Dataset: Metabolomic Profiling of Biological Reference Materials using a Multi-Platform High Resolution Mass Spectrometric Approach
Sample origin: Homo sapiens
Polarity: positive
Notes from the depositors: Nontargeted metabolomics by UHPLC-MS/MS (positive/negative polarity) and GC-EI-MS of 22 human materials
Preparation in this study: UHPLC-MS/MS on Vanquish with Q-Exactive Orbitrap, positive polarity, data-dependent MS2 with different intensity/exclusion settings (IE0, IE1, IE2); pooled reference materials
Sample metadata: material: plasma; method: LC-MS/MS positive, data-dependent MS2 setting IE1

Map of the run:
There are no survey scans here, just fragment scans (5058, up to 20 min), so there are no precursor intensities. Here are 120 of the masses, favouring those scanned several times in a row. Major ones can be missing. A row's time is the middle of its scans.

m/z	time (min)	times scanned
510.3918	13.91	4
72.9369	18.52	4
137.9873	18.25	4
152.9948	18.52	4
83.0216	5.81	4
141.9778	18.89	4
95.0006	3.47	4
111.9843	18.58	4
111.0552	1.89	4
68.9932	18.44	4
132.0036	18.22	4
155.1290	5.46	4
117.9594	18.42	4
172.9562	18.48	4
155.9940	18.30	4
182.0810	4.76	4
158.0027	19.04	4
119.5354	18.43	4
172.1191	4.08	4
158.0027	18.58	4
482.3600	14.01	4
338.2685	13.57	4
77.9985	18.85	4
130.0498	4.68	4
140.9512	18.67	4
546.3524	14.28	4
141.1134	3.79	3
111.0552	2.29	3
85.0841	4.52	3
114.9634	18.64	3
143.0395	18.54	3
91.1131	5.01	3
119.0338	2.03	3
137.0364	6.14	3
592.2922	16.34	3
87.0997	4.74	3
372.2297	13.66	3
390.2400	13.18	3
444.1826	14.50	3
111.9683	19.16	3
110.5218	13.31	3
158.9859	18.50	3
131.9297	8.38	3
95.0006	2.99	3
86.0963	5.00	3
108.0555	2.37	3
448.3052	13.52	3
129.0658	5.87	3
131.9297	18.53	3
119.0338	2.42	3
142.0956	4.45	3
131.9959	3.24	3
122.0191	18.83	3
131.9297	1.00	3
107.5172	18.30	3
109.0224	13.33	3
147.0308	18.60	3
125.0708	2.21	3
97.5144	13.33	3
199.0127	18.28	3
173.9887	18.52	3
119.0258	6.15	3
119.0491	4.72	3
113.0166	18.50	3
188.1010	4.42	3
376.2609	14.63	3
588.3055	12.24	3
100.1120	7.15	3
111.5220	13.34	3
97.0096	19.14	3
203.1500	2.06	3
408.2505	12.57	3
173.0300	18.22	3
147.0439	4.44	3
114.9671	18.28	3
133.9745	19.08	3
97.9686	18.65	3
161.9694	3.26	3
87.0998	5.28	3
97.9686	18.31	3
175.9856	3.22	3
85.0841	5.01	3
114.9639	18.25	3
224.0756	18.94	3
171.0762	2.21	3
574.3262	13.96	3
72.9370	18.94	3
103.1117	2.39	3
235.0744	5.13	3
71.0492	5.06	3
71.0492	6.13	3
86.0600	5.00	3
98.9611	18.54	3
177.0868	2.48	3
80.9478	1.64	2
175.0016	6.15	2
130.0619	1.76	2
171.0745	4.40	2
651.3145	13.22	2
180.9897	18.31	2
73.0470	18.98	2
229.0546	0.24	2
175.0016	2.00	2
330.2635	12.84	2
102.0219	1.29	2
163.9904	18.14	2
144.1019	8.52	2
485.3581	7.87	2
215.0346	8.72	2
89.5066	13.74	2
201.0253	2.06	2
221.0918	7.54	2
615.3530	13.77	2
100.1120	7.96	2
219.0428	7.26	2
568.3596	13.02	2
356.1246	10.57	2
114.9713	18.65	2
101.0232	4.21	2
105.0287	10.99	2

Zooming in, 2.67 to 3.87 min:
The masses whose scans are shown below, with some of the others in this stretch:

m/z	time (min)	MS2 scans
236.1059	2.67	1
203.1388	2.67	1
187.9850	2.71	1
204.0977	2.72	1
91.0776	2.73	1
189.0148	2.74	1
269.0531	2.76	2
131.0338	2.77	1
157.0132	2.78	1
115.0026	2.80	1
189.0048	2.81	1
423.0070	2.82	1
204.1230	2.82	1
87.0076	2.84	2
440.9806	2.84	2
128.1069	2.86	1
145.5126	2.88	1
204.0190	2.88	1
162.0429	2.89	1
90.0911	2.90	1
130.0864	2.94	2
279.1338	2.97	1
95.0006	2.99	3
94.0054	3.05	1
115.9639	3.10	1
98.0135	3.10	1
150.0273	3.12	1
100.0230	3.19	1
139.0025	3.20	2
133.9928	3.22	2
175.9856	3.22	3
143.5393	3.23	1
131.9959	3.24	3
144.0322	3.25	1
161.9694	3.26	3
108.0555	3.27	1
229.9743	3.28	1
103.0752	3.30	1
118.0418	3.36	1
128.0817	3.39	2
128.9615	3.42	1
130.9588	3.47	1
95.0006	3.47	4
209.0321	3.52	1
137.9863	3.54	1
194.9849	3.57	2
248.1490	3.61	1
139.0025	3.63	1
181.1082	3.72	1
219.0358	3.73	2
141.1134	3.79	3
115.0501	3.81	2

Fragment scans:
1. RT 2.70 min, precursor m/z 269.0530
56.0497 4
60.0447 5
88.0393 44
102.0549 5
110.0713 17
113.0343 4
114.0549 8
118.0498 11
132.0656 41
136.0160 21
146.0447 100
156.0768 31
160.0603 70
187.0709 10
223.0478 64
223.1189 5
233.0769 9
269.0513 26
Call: Best ion formula, uncertain: C9H14KN2O5+. This ion alone may not settle the call.
Peak assignments: 269.0513 C9H14KN2O5+ precursor; 223.0478 C8H12KN2O3+ loss of CH2O2; 187.0709 C7H11N2O4+ loss of C2H3KO; 160.0603 C6H10NO4+; 146.0447 C5H8NO4+; 136.0160 C5H7KNO+; 132.0656 C5H10NO3+; 118.0498 C4H8NO3+; 114.0549 C5H8NO2+; 102.0549 C4H8NO2+; 88.0393 C3H6NO2+; 60.0447 C2H6NO+

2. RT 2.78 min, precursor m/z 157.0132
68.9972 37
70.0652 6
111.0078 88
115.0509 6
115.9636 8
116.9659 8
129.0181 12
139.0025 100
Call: Ion formula C6H5O5+; adduct and structure open.
Peak assignments: 129.0181 C5H5O4+ loss of CO; 111.0078 C5H3O3+ loss of CH2O2; 68.9972 C3HO2+ loss of C3H4O3

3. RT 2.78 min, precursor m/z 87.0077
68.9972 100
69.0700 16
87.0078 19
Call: Ion formula C3H3O3+; adduct and structure open.
Peak assignments: 87.0078 C3H3O3+ precursor; 68.9972 C3HO2+ loss of H2O

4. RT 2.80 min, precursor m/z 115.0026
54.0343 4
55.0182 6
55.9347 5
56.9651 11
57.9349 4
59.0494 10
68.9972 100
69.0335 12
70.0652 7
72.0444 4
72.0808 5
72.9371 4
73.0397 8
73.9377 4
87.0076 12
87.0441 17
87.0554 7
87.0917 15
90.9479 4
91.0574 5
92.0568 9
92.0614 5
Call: Ion formula C4H3O4+; adduct and structure open.
Peak assignments: 87.0076 C3H3O3+ loss of CO; 68.9972 C3HO2+ loss of CH2O2

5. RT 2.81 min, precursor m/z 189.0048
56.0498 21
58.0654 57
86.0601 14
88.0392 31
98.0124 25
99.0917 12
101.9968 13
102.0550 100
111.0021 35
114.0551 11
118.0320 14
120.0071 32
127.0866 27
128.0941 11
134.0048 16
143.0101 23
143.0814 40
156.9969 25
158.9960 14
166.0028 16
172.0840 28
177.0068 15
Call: Small ions: 88.0392 C3H6NO2+, 56.0498 C3H6N+. No formula scored well. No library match.

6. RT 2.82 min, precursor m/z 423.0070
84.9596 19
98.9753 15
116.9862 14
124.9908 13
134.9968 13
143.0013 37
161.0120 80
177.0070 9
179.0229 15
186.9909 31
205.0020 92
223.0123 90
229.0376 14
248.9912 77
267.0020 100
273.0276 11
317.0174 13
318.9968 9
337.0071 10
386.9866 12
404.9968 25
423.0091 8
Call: Likely metal adduct ion.

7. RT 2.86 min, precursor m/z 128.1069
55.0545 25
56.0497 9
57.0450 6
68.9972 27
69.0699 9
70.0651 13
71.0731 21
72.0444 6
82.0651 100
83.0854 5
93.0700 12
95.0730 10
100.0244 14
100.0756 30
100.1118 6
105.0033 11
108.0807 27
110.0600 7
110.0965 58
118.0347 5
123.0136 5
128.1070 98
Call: Ion formula C7H14NO+; adduct and structure open.
Peak assignments: 128.1070 C7H14NO+ precursor; 110.0965 C7H12N+ loss of H2O; 100.1118 C6H14N+ loss of CO; 100.0756 C5H10NO+ loss of C2H4; 93.0700 C7H9+ loss of H2O + NH3; 83.0854 C6H11+ loss of CH3NO; 82.0651 C5H8N+ loss of C2H6O; 72.0444 C3H6NO+ loss of C4H8; 70.0651 C4H8N+ loss of C3H6O; 69.0699 C5H9+ loss of C2H5NO; 56.0497 C3H6N+ loss of C4H8O; 55.0545 C4H7+ loss of C3H7NO

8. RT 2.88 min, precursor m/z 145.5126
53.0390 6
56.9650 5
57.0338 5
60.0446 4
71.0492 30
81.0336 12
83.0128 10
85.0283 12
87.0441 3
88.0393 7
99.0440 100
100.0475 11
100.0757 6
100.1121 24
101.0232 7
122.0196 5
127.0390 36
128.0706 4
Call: No formula scored well. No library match.

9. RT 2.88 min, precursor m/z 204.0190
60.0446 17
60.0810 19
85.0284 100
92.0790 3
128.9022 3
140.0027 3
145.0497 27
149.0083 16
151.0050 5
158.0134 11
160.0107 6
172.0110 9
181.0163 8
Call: Neutral losses: CH2O2 to 158.0134. Small ions: 60.0446 C2H6NO+. No formula scored well. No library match.

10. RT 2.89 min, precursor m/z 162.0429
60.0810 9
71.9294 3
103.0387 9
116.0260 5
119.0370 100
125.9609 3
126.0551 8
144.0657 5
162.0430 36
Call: Neutral losses: HNCO to 119.0370. No formula scored well. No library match.

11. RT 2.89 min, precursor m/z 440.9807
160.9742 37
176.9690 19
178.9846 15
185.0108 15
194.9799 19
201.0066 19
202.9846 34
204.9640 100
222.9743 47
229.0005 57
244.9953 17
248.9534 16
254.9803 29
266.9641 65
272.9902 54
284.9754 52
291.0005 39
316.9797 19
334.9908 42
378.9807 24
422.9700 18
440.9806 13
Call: Likely inorganic or metal-containing ion.

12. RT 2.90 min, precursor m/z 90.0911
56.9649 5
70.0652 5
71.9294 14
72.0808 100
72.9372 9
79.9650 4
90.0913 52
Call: [M+H]+ of C4H11NO, probably Dimethylethanolamine, CN(C)CCO. Likely class: Organonitrogen compounds.
Peak assignments: 90.0913 C4H12NO+ precursor; 72.0808 C4H10N+ loss of H2O
Possible structures for C4H11NO [M+H]+ (probability): Dimethylethanolamine, CN(C)CCO: 0.79; none of these: 0.21

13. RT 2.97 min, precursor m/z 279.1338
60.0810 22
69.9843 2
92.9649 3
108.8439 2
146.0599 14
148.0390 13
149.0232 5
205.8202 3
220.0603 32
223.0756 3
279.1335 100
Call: Ion formula C14H19N2O4+; adduct and structure open.
Peak assignments: 279.1335 C14H19N2O4+ precursor; 220.0603 C11H10NO4+ loss of C3H9N; 149.0232 C8H5O3+; 148.0390 C8H6NO2+; 146.0599 C9H8NO+; 60.0810 C3H10N+

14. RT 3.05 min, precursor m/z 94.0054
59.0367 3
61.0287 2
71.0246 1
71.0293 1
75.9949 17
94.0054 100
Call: C2H5ClNO+; most likely C2H4ClNO as [M+H]+. No structure assigned.
Peak assignments: 94.0054 C2H5ClNO+ precursor; 75.9949 C2H3ClN+ loss of H2O
Possible structures for C2H4ClNO [M+H]+ (probability): Chloroacetamide, NC(=O)CCl: 0.41; N-chloroacetamide, CC(=O)NCl: 0.20; 2-amino-2-chloroacetaldehyde, NC(Cl)C=O: 0.04; none of these: 0.35

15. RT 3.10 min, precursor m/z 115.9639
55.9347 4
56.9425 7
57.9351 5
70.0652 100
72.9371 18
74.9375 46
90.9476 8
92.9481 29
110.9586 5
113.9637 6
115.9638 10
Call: Likely inorganic or metal-containing ion.

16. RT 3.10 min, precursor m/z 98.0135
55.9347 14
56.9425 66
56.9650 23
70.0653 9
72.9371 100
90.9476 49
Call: Likely inorganic or metal-containing ion.

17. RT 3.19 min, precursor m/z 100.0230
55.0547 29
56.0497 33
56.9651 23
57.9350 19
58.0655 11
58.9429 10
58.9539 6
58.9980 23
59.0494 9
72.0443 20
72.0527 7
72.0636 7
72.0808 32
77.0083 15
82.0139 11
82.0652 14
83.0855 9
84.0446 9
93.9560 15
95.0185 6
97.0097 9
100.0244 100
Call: No formula scored well. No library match.

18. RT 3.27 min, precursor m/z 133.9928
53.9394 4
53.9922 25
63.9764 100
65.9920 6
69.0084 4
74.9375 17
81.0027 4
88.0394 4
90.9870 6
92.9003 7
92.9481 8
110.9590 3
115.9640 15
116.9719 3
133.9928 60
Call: Likely inorganic or metal-containing ion.

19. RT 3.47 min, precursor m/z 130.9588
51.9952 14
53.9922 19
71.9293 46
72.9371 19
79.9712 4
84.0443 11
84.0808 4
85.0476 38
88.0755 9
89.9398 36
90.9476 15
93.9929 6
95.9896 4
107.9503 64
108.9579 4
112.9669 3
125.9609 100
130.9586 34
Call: No formula scored well. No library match.

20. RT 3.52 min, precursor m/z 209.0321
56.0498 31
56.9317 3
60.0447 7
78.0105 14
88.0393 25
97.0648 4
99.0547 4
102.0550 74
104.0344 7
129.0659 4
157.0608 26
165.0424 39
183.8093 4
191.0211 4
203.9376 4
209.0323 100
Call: Neutral losses: CO2 to 165.0424. Formula candidates: C5H10N2O5P+ 0.68; C6H10ClN2O4+ 0.15. Assuming C5H10N2O5P+: fragments: 191.0211 C5H8N2O4P+, 165.0424 C4H10N2O3P+, 129.0659 C5H9N2O2+, 102.0550 C4H8NO2+, 99.0547 C4H7N2O+, 88.0393 C3H6NO2+, 60.0447 C2H6NO+, 56.0498 C3H6N+. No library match.

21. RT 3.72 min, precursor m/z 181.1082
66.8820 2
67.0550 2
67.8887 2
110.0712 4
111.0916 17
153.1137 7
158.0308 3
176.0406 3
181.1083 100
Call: Ion formula C8H13N4O+; adduct and structure open.
Peak assignments: 181.1083 C8H13N4O+ precursor; 153.1137 C7H13N4+ loss of CO; 111.0916 C6H11N2+ loss of C2H2N2O; 110.0712 C5H8N3+ loss of C3H5NO; 67.0550 C5H7+

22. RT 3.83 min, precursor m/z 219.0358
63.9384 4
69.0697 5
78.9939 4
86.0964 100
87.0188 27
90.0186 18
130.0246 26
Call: Best ion formula, uncertain: C5H7N4O6+. This scan alone may not settle the call. Some main peaks are unassigned, so the spectrum may be mixed.

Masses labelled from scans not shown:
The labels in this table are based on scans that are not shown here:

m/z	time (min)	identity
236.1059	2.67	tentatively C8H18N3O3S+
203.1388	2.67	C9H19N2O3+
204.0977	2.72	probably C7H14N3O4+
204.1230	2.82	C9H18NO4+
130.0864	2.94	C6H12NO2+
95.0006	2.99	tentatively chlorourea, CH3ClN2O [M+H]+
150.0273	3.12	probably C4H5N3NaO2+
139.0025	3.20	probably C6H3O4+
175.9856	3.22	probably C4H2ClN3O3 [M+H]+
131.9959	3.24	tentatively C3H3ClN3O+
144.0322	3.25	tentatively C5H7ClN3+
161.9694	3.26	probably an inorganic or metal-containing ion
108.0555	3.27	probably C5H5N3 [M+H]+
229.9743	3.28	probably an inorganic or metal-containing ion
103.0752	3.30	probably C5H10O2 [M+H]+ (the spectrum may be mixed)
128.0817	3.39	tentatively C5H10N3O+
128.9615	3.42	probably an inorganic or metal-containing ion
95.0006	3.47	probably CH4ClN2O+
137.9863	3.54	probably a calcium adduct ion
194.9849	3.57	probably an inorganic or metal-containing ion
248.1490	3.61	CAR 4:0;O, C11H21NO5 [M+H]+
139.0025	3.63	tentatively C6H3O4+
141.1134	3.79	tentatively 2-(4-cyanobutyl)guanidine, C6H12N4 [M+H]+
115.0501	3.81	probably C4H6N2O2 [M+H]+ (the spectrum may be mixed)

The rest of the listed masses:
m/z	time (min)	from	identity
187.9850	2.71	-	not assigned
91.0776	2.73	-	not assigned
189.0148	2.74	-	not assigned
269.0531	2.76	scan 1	tentatively C9H14KN2O5+
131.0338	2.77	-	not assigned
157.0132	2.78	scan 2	C6H5O5+
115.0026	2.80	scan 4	C4H3O4+
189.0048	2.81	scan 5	not assigned
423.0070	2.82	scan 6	probably a metal adduct ion
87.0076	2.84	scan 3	C3H3O3+
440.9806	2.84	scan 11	probably an inorganic or metal-containing ion
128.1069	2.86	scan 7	C7H14NO+
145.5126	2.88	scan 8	not assigned
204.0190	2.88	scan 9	not assigned
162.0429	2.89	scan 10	not assigned
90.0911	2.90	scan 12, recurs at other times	likely Dimethylethanolamine, C4H11NO [M+H]+ (perhaps background, or a peak's tail)
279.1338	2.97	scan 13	C14H19N2O4+
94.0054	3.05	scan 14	probably C2H4ClNO [M+H]+
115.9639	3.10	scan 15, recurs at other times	probably an inorganic or metal-containing ion (perhaps background, or a peak's tail)
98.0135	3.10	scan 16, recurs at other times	probably an inorganic or metal-containing ion (perhaps background, or a peak's tail)
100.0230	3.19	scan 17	not assigned
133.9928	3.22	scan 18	probably an inorganic or metal-containing ion
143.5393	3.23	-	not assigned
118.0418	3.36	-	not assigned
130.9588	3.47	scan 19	not assigned
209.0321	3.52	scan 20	not assigned
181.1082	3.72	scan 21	C8H13N4O+
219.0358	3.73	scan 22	tentatively C5H7N4O6+ (the spectrum may be mixed)